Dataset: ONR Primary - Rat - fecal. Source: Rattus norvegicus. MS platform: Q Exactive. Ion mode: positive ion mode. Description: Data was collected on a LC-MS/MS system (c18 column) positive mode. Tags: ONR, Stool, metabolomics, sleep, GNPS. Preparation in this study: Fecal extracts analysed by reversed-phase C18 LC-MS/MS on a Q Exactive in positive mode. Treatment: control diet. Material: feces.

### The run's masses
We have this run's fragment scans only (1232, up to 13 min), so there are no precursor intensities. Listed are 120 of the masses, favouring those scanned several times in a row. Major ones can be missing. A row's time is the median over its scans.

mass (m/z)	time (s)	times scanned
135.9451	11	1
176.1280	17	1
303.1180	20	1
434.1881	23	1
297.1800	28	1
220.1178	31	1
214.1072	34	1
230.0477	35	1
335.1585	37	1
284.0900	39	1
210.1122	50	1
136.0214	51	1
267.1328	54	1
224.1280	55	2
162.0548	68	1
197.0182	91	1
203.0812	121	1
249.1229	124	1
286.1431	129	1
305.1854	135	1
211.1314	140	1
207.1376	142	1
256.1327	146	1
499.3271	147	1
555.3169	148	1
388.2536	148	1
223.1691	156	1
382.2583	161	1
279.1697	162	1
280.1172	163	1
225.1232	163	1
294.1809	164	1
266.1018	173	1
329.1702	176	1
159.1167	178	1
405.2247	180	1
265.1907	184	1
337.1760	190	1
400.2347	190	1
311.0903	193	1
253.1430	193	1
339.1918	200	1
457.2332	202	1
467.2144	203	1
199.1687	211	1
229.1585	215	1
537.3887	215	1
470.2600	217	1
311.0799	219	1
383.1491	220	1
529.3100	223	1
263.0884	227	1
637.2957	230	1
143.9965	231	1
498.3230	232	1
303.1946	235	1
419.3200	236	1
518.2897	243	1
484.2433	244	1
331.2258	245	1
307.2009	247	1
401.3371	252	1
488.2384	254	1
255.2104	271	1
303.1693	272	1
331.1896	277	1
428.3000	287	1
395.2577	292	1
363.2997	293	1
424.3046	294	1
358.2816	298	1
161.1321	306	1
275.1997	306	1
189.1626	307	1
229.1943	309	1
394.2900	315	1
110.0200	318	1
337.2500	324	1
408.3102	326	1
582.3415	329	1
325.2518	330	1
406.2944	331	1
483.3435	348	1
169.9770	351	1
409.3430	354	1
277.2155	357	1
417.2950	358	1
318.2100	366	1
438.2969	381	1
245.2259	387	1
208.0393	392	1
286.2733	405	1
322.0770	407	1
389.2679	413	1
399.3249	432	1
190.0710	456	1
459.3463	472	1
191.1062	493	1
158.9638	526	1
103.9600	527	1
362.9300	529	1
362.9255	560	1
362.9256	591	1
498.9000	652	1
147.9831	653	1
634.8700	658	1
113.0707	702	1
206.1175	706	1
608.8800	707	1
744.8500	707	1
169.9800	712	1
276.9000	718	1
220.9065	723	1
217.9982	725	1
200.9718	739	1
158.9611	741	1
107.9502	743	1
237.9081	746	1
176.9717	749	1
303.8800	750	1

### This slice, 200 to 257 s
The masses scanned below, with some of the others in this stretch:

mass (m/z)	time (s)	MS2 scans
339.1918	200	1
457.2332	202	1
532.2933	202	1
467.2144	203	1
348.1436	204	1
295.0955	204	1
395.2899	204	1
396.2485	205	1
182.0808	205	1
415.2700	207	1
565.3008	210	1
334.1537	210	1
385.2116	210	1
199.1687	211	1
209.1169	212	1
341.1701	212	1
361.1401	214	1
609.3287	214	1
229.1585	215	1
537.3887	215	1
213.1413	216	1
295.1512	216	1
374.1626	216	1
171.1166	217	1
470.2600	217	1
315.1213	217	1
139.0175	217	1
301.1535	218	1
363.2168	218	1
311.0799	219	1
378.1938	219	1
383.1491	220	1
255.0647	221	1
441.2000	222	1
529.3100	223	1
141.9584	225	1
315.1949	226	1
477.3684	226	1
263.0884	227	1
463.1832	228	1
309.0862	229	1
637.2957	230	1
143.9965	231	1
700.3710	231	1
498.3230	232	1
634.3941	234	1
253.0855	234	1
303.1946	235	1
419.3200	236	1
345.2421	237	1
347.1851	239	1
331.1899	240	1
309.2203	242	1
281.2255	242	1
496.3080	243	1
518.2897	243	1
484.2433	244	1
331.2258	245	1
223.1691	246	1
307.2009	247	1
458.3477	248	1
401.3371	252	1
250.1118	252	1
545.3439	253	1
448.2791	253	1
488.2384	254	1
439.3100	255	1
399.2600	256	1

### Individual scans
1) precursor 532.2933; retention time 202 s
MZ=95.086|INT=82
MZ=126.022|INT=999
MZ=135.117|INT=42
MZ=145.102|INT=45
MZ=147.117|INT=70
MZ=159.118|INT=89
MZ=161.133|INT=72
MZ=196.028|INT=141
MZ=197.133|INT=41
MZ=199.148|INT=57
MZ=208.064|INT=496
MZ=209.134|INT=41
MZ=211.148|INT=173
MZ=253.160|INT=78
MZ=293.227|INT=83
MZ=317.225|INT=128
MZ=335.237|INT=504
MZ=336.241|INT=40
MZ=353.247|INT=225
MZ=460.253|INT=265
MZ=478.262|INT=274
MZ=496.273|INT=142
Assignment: Likely formula C26H45NO8S ([M+H]+, ion C26H46NO8S+). Estimated probability 0.98.
Ranked candidates for C26H45NO8S [M+H]+: CC(CCC(=O)NCCS(=O)(=O)O)C1CCC2(O)C3C(O)CC4CC(O)CC(O)C4(C)C3CCC12C, p=4% | CC(CCC(=O)NCCS(=O)(=O)O)C1CCC2C3C(O)C(O)C4CC(O)CCC4(C)C3CC(O)C12C (in silico), p=3% | CC(CCC(=O)NCCS(=O)(=O)O)C1C(O)CC2C3C(O)C(O)C4CC(O)CCC4(C)C3CCC21C (in silico), p=3% | something else, p=90%
Peak assignments: m/z 496.273 C26H42NO6S+ | m/z 478.262 C26H40NO5S+ | m/z 460.253 C26H38NO4S+ | m/z 353.247 C24H33O2+ | m/z 335.237 C24H31O+ | m/z 317.225 C24H29+ | m/z 211.148 C16H19+ | m/z 208.064 C7H14NO4S+ | m/z 199.148 C15H19+ | m/z 197.133 C15H17+ | m/z 196.028 C5H10NO5S+ | m/z 161.133 C12H17+ | m/z 159.118 C12H15+ | m/z 147.117 C11H15+ | m/z 145.102 C11H13+ | m/z 135.117 C10H15+ | m/z 126.022 C2H8NO3S+ | m/z 95.086 C7H11+

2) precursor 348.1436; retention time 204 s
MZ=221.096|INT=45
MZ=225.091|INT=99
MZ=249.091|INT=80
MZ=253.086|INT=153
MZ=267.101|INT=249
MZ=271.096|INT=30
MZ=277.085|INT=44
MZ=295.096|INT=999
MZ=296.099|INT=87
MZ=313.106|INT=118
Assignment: Ion formula C18H22NO6+; adduct and structure open. Estimated probability 0.99.
Peak assignments: m/z 313.106 C18H17O5+ | m/z 295.096 C18H15O4+ | m/z 277.085 C18H13O3+ | m/z 267.101 C17H15O3+ | m/z 253.086 C16H13O3+ | m/z 249.091 C17H13O2+ | m/z 225.091 C15H13O2+ | m/z 221.096 C16H13O+

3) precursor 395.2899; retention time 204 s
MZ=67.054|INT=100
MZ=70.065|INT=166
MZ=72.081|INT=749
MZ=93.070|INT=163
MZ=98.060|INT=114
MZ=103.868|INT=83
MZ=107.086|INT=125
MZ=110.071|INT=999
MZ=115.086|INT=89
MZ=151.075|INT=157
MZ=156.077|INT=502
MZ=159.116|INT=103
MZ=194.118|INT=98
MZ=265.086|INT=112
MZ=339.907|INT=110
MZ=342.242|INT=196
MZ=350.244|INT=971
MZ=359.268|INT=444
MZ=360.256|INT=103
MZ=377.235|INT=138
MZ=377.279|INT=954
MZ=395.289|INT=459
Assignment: Likely formula C22H38N2O4 ([M+H]+, ion C22H39N2O4+). A better scan would help confirm this. Estimated probability 0.80.
Peak assignments: m/z 395.289 C22H39N2O4+ precursor | m/z 377.279 C22H37N2O3+ | m/z 359.268 C22H35N2O2+ | m/z 350.244 C21H34O4+• | m/z 342.242 C22H32NO2+ | m/z 194.118 C11H16NO2+ | m/z 159.116 C12H15+ | m/z 151.075 C9H11O2+ | m/z 115.086 C5H11N2O+ | m/z 107.086 C8H11+ | m/z 98.060 C5H8NO+ | m/z 93.070 C7H9+ | m/z 72.081 C4H10N+ | m/z 70.065 C4H8N+ | m/z 67.054 C5H7+

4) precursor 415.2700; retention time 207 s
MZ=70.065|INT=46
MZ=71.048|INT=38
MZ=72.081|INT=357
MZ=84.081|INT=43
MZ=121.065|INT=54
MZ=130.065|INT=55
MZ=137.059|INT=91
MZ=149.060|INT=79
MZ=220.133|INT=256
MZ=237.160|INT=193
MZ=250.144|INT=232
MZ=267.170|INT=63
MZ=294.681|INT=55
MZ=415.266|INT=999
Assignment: Formula candidates: C23H35N4O3+ 0.44. Low-mass fragments fit 130.065 C9H8N+, 121.065 C8H9O+, 84.081 C5H10N+, 72.081 C4H10N+, 70.065 C4H8N+. Commonly read as 130.065 (indole methylene), though other structures fit.

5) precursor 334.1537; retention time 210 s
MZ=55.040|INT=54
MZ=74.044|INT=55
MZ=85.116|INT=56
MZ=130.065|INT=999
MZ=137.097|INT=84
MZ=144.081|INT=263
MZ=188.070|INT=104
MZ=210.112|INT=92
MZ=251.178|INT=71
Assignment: Tentatively O=C(O)C(Cc1c[nH]c2ccccc12)NCc1c[nH]c2ccccc12 (C20H19N3O2, [M+H]+). Estimated probability 0.65.
Ranked candidates for C20H19N3O2 [M+H]+: O=C(O)C(Cc1c[nH]c2ccccc12)NCc1c[nH]c2ccccc12, p=65% | something else, p=35%
Peak assignments: m/z 188.070 C11H10NO2+ | m/z 144.081 C10H10N+ | m/z 137.097 C9H13O+ | m/z 130.065 C9H8N+

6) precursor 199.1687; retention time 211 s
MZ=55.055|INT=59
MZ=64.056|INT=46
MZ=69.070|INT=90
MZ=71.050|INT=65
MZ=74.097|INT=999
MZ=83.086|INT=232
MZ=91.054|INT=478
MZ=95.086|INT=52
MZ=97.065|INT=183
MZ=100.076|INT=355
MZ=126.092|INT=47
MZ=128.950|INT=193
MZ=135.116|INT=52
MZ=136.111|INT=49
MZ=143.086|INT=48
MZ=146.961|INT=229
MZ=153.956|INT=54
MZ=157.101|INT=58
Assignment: Likely formula C12H22O2 ([M+H]+, ion C12H23O2+). Some main peaks are unassigned, so the spectrum may be mixed.

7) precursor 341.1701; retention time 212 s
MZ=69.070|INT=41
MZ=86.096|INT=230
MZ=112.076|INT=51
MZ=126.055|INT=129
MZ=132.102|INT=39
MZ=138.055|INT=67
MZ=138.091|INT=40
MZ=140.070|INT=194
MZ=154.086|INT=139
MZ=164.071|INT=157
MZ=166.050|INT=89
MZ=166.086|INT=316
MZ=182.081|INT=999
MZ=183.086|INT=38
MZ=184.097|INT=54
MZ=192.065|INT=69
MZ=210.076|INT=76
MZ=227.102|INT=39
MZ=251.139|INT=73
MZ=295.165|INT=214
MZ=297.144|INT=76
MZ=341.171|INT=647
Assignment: Ion formula C16H25N2O6+; adduct and structure open. Estimated probability 0.99.
Peak assignments: m/z 341.171 C16H25N2O6+ precursor | m/z 297.144 C14H21N2O5+ | m/z 295.165 C15H23N2O4+ | m/z 251.139 C13H19N2O3+ | m/z 210.076 C10H12NO4+ | m/z 192.065 C10H10NO3+ | m/z 184.097 C9H14NO3+ | m/z 182.081 C9H12NO3+ | m/z 166.086 C9H12NO2+ | m/z 166.050 C8H8NO3+ | m/z 164.071 C9H10NO2+ | m/z 154.086 C8H12NO2+ | m/z 140.070 C7H10NO2+ | m/z 138.091 C8H12NO+ | m/z 138.055 C7H8NO2+ | m/z 126.055 C6H8NO2+ | m/z 112.076 C6H10NO+ | m/z 86.096 C5H12N+ | m/z 69.070 C5H9+

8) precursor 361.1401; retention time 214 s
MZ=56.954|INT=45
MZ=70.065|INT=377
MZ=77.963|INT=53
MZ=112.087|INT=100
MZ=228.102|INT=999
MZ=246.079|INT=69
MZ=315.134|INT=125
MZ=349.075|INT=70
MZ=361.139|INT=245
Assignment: Likely formula C18H20N2O6 ([M+H]+, ion C18H21N2O6+). Estimated probability 0.75.
Peak assignments: m/z 361.139 C18H21N2O6+ precursor | m/z 315.134 C17H19N2O4+ | m/z 228.102 C14H14NO2+ | m/z 70.065 C4H8N+

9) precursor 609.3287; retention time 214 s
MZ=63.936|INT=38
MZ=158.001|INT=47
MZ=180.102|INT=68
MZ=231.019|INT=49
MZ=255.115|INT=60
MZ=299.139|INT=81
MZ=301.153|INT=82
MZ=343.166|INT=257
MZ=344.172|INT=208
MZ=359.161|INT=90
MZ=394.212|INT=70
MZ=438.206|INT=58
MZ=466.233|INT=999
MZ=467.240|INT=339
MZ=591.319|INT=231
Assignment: Likely formula C33H44N4O7 ([M+H]+, ion C33H45N4O7+). Estimated probability 0.98.
Peak assignments: m/z 591.319 C33H43N4O6+ | m/z 467.240 C26H33N3O5+• | m/z 466.233 C26H32N3O5+ | m/z 394.212 C23H28N3O3+ | m/z 359.161 C19H23N2O5+ | m/z 344.172 C16H26NO7+ | m/z 343.166 C19H23N2O4+ | m/z 299.139 C17H19N2O3+ | m/z 180.102 C10H14NO2+

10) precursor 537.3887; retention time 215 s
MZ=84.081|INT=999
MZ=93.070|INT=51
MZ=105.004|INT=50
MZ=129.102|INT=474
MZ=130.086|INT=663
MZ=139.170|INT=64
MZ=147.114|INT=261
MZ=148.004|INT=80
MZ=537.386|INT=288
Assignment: Ion formula C30H53N2O6+; adduct and structure open. Estimated probability 1.00.
Peak assignments: m/z 537.386 C30H53N2O6+ precursor | m/z 147.114 C6H15N2O2+ | m/z 130.086 C6H12NO2+ | m/z 129.102 C6H13N2O+ | m/z 93.070 C7H9+ | m/z 84.081 C5H10N+

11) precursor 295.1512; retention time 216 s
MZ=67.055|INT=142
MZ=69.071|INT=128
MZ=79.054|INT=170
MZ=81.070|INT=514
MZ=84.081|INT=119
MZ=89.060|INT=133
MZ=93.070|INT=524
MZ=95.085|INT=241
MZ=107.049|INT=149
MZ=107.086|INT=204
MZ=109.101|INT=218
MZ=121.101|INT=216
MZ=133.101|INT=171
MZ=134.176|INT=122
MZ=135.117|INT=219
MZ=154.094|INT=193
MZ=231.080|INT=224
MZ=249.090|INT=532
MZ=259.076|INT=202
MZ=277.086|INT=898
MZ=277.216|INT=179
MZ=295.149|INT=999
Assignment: Low-mass fragments fit 135.117 C10H15+, 133.101 C10H13+, 121.101 C9H13+, 109.101 C8H13+, 107.086 C8H11+, 95.085 C7H11+, 93.070 C7H9+, 89.060 C4H9O2+, 84.081 C5H10N+, 81.070 C6H9+, 79.054 C6H7+, 69.071 C5H9+, 67.055 C5H7+.

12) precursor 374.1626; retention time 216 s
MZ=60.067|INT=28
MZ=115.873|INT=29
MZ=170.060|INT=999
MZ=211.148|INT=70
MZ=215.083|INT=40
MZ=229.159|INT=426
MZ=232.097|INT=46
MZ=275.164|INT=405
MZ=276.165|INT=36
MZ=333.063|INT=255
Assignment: Ion formula probably C17H28NO6S+. A better scan would help confirm this. Estimated probability 0.89.
Peak assignments: m/z 275.164 C17H23O3+ | m/z 229.159 C16H21O+ | m/z 211.148 C16H19+ | m/z 170.060 C11H8NO+

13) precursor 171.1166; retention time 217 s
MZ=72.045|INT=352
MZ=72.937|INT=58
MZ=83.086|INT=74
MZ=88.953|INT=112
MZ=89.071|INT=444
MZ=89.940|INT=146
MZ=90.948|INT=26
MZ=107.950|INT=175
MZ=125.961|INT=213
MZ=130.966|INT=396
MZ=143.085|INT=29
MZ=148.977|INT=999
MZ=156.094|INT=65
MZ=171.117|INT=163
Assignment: Ion formula C13H15+; adduct and structure open. Possibly formed in the source. Some main peaks are unassigned, so the spectrum may be mixed.

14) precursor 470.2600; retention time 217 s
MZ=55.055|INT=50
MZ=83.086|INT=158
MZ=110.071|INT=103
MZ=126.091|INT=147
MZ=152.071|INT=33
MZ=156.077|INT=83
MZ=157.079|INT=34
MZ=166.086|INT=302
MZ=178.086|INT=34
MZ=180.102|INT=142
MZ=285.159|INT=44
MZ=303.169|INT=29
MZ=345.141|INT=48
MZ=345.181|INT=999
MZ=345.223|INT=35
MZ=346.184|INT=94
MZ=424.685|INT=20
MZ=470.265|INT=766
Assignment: Formula candidates: C21H36N5O7+ 0.09. Low-mass fragments fit 156.077 C6H10N3O2+, 126.091 C7H12NO+, 83.086 C6H11+, 55.055 C4H7+.

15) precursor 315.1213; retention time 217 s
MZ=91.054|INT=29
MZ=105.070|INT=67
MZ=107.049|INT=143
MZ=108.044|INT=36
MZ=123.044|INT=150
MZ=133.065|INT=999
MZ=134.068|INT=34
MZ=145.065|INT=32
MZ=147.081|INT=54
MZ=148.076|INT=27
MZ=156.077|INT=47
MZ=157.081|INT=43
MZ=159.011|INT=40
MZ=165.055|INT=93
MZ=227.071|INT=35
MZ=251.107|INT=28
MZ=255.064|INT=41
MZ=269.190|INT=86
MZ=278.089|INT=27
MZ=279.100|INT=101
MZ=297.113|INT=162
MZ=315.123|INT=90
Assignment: Likely formula C18H18O5 ([M+H]+, ion C18H19O5+). Estimated probability 0.94.
Ranked candidates for C18H18O5 [M+H]+: 5-Hydroxyenterolactone, O=C1OCC(Cc2cccc(O)c2)C1Cc1cc(O)cc(O)c1, p=26% | 4'-Hydroxyenterolactone, O=C1OCC(Cc2ccc(O)c(O)c2)C1Cc1cccc(O)c1, p=10% | 4-Hydroxyenterolactone, O=C1OCC(Cc2cccc(O)c2)C1Cc1ccc(O)c(O)c1, p=8% | 6'-Hydroxyenterolactone, O=C1OCC(Cc2cc(O)ccc2O)C1Cc1cccc(O)c1, p=4% | 6-Hydroxyenterolactone, O=C1OCC(Cc2cccc(O)c2)C1Cc1cc(O)ccc1O, p=4% | something else, p=48%
Peak assignments: m/z 315.123 C18H19O5+ precursor | m/z 297.113 C18H17O4+ | m/z 279.100 C18H15O3+ | m/z 255.064 C15H11O4+ | m/z 165.055 C9H9O3+ | m/z 147.081 C10H11O+ | m/z 133.065 C9H9O+ | m/z 123.044 C7H7O2+ | m/z 107.049 C7H7O+ | m/z 105.070 C8H9+

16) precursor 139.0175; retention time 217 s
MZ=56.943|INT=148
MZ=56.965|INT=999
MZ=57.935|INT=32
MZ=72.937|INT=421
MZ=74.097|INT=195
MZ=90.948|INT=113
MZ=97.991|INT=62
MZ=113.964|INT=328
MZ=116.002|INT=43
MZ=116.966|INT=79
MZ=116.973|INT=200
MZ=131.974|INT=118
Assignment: Reads as inorganic or metal-containing ion. Estimated probability 0.80.

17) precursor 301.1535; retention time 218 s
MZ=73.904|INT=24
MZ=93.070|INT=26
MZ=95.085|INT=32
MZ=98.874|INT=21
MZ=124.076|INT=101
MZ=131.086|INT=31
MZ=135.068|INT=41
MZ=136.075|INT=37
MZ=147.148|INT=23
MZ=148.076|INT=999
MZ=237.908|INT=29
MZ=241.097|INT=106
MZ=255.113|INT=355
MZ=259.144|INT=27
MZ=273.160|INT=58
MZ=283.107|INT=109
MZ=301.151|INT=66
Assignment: Ion formula probably C17H21N2O3+. A better scan would help confirm this. Estimated probability 0.87.
Peak assignments: m/z 273.160 C16H21N2O2+ | m/z 255.113 C15H15N2O2+ | m/z 241.097 C14H13N2O2+ | m/z 148.076 C9H10NO+ | m/z 124.076 C7H10NO+

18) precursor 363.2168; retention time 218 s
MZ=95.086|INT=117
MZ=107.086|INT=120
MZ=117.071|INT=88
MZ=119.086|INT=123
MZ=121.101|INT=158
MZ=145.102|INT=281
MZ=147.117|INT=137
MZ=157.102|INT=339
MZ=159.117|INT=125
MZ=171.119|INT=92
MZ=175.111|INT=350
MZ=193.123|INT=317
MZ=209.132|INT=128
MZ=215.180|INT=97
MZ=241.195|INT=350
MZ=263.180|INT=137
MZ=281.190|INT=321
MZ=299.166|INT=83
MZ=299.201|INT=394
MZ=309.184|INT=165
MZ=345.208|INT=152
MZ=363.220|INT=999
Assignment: Formula candidates: C21H31O5+ 0.89. Top candidate: [M+H]+ of C21H30O5. Under C21H31O5+: peaks explained: 309.184 C21H25O2+, 299.201 C20H27O2+, 281.190 C20H25O+, 263.180 C20H23+, 241.195 C18H25+, 215.180 C16H23+, 193.123 C12H17O2+, 175.111 C12H15O+, 159.117 C12H15+, 157.102 C12H13+, 147.117 C11H15+, 145.102 C11H13+, 121.101 C9H13+, 119.086 C9H11+, 117.071 C9H9+, 107.086 C8H11+, 95.086 C7H11+. Mass differences fit CH2O2 + H2O to 299.201.

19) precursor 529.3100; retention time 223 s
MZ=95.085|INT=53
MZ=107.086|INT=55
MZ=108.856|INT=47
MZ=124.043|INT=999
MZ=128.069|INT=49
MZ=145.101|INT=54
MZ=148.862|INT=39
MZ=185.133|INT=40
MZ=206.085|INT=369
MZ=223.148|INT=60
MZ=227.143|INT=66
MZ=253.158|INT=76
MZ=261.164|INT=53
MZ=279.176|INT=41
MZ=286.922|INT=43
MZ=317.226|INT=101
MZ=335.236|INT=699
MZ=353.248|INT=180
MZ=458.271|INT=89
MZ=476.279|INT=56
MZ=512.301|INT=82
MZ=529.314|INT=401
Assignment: Low-mass fragments fit 145.101 C11H13+, 107.086 C8H11+, 95.085 C7H11+.

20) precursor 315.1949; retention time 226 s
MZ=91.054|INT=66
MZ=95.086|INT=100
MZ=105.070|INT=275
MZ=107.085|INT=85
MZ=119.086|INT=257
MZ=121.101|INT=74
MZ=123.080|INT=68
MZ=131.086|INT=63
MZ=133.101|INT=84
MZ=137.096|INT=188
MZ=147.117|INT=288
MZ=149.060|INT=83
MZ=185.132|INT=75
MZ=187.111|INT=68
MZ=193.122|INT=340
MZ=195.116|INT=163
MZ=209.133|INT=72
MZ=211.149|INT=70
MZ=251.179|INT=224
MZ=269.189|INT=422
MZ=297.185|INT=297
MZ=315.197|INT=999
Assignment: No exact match. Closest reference: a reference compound, C=C1CCC2C(C)(C(=O)O)CCCC2(C)C1CCC(=CCO)CO ([M+H-H2O]+ 319.2268), shifted by -4.0313 (-H4). Ion formula C20H27O3+. The link is tentative.
Peak assignments: m/z 315.197 C20H27O3+ precursor | m/z 297.185 C20H25O2+ | m/z 269.189 C19H25O+ | m/z 251.179 C19H23+ | m/z 211.149 C16H19+ | m/z 209.133 C16H17+ | m/z 195.116 C15H15+ | m/z 193.122 C12H17O2+ | m/z 187.111 C13H15O+ | m/z 185.132 C14H17+ | m/z 147.117 C11H15+ | m/z 133.101 C10H13+ | m/z 131.086 C10H11+ | m/z 121.101 C9H13+ | m/z 119.086 C9H11+ | m/z 107.085 C8H11+ | m/z 105.070 C8H9+ | m/z 95.086 C7H11+ | m/z 91.054 C7H7+

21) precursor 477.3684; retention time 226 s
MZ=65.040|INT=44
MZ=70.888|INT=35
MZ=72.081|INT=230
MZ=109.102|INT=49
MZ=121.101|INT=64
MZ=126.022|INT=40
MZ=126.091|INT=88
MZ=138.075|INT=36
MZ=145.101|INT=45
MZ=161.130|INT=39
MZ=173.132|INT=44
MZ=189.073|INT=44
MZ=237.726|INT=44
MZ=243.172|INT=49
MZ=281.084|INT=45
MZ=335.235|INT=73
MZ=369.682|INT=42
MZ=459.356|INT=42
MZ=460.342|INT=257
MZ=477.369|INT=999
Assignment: Ion formula probably C28H49N2O4+. Estimated probability 0.80.
Peak assignments: m/z 477.369 C28H49N2O4+ precursor | m/z 460.342 C28H46NO4+ | m/z 173.132 C13H17+ | m/z 145.101 C11H13+ | m/z 126.091 C7H12NO+ | m/z 121.101 C9H13+ | m/z 109.102 C8H13+ | m/z 72.081 C4H10N+

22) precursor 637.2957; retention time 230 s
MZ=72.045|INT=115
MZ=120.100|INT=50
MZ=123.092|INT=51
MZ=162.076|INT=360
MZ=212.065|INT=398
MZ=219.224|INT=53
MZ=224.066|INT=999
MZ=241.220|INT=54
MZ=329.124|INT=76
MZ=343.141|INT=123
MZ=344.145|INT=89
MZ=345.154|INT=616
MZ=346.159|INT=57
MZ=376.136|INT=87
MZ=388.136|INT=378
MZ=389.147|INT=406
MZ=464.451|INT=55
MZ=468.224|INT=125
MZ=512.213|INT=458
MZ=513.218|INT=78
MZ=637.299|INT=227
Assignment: Low-mass fragments fit 123.092 C7H11N2+, 72.045 C3H6NO+.

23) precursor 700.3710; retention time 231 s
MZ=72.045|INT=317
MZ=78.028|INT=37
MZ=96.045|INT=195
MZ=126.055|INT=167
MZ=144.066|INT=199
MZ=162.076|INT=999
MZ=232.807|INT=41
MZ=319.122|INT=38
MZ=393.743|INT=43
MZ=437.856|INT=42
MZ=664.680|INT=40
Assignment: Formula candidates: C35H58NO11S+ 0.14. Low-mass fragments fit 144.066 C6H10NO3+, 126.055 C6H8NO2+, 96.045 C5H6NO+, 72.045 C3H6NO+.

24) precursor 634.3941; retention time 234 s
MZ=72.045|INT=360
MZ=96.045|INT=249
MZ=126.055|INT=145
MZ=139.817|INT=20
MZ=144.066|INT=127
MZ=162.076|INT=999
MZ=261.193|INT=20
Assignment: Formula candidates: C35H56NO9+ 0.77. Low-mass fragments fit 144.066 C6H10NO3+, 126.055 C6H8NO2+, 96.045 C5H6NO+, 72.045 C3H6NO+.

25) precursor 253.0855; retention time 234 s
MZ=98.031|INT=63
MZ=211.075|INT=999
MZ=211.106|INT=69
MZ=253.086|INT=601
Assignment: Ion formula C16H13O3+; adduct and structure open. Estimated probability 0.91.
Ranked candidates: (9-oxo-10H-anthracen-2-yl) acetate, CC(=O)Oc1ccc2c(c1)C(=O)c1ccccc1C2 as [M+H]+, p=12% | (4-acetyloxy-3-phenylphenyl) acetate, CC(=O)Oc1ccc(OC(C)=O)c(-c2ccccc2)c1 as [M+H-H2O]+, p=4% | 1-(7-acetyldibenzofuran-3-yl)ethanone, CC(=O)c1ccc2c(c1)oc1cc(C(C)=O)ccc12 as [M+H]+, p=4% | (3-phenyl-1-benzofuran-5-yl) acetate, CC(=O)Oc1ccc2occ(-c3ccccc3)c2c1 as [M+H]+, p=4% | something else, p=76%
Peak assignments: m/z 253.086 C16H13O3+ precursor | m/z 211.075 C14H11O2+

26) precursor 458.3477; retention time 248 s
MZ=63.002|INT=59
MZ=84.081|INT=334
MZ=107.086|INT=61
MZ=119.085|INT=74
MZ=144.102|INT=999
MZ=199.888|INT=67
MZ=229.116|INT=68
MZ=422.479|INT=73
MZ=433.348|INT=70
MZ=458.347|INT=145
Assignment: Formula candidates: C25H48NO6+ 0.45. Low-mass fragments fit 144.102 C7H14NO2+, 119.085 C9H11+, 107.086 C8H11+, 84.081 C5H10N+. Commonly read as 84.081 (lysine or pipecolate immonium), though other structures fit.

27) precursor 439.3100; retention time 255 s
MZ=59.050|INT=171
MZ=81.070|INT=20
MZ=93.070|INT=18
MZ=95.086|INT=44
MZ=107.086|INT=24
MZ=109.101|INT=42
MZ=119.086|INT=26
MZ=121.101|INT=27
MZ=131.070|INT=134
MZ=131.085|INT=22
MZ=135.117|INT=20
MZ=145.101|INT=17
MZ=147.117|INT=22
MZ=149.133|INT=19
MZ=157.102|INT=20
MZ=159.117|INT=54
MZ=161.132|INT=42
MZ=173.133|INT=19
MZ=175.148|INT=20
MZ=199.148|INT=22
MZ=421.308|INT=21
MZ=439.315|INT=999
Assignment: Low-mass fragments fit 173.133 C13H17+, 161.132 C12H17+, 159.117 C12H15+, 157.102 C12H13+, 149.133 C11H17+, 147.117 C11H15+, 145.101 C11H13+, 135.117 C10H15+, 131.085 C10H11+, 131.070 C6H11O3+, 121.101 C9H13+, 119.086 C9H11+, 109.101 C8H13+, 107.086 C8H11+, 95.086 C7H11+, 93.070 C7H9+, 81.070 C6H9+, 59.050 C3H7O+.

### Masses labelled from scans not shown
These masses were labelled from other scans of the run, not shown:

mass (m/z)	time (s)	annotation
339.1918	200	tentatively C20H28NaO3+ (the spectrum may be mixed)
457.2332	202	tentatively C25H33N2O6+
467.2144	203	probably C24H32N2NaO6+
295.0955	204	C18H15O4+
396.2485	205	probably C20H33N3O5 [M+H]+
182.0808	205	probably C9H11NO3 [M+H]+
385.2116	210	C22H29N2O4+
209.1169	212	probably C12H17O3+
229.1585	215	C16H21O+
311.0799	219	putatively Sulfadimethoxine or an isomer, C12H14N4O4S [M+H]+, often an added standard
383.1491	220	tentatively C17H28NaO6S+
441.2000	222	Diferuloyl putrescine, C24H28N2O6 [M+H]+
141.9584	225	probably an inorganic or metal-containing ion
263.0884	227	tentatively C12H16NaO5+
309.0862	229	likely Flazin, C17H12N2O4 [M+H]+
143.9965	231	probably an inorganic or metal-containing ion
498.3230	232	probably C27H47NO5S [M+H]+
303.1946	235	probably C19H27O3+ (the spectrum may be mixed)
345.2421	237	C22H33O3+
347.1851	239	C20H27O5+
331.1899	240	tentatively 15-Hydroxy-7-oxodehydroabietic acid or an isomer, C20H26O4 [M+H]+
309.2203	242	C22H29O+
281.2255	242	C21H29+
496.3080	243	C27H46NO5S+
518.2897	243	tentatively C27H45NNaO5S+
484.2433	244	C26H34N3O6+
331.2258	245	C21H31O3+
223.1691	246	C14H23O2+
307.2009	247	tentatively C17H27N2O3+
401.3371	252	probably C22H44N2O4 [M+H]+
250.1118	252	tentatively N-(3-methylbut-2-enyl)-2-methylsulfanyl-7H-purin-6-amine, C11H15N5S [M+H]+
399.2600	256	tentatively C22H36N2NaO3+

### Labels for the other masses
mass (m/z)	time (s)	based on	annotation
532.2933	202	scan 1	probably C26H45NO8S [M+H]+
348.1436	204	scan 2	C18H22NO6+
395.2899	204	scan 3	probably C22H38N2O4 [M+H]+
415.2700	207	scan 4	no label
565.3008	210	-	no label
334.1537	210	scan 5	tentatively O=C(O)C(Cc1c[nH]c2ccccc12)NCc1c[nH]c2ccccc12, C20H19N3O2 [M+H]+
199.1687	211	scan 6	probably C12H22O2 [M+H]+ (the spectrum may be mixed)
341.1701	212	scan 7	C16H25N2O6+
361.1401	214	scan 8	probably C18H20N2O6 [M+H]+
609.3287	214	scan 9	probably C33H44N4O7 [M+H]+
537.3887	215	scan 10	C30H53N2O6+
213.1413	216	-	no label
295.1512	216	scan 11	no label
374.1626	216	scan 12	tentatively C17H28NO6S+
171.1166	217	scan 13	probably C13H15+ (the spectrum may be mixed)
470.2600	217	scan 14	no label
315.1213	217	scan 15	probably C18H18O5 [M+H]+
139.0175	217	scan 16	probably an inorganic or metal-containing ion
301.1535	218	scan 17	tentatively C17H21N2O3+
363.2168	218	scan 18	no label
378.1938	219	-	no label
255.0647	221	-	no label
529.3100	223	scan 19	no label
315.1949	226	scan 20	C20H27O3+
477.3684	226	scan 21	tentatively C28H49N2O4+
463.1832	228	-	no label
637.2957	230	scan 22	no label
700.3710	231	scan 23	no label
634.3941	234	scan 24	no label
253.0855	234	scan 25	C16H13O3+
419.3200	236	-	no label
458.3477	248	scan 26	no label
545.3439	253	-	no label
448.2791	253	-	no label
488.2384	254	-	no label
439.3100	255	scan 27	no label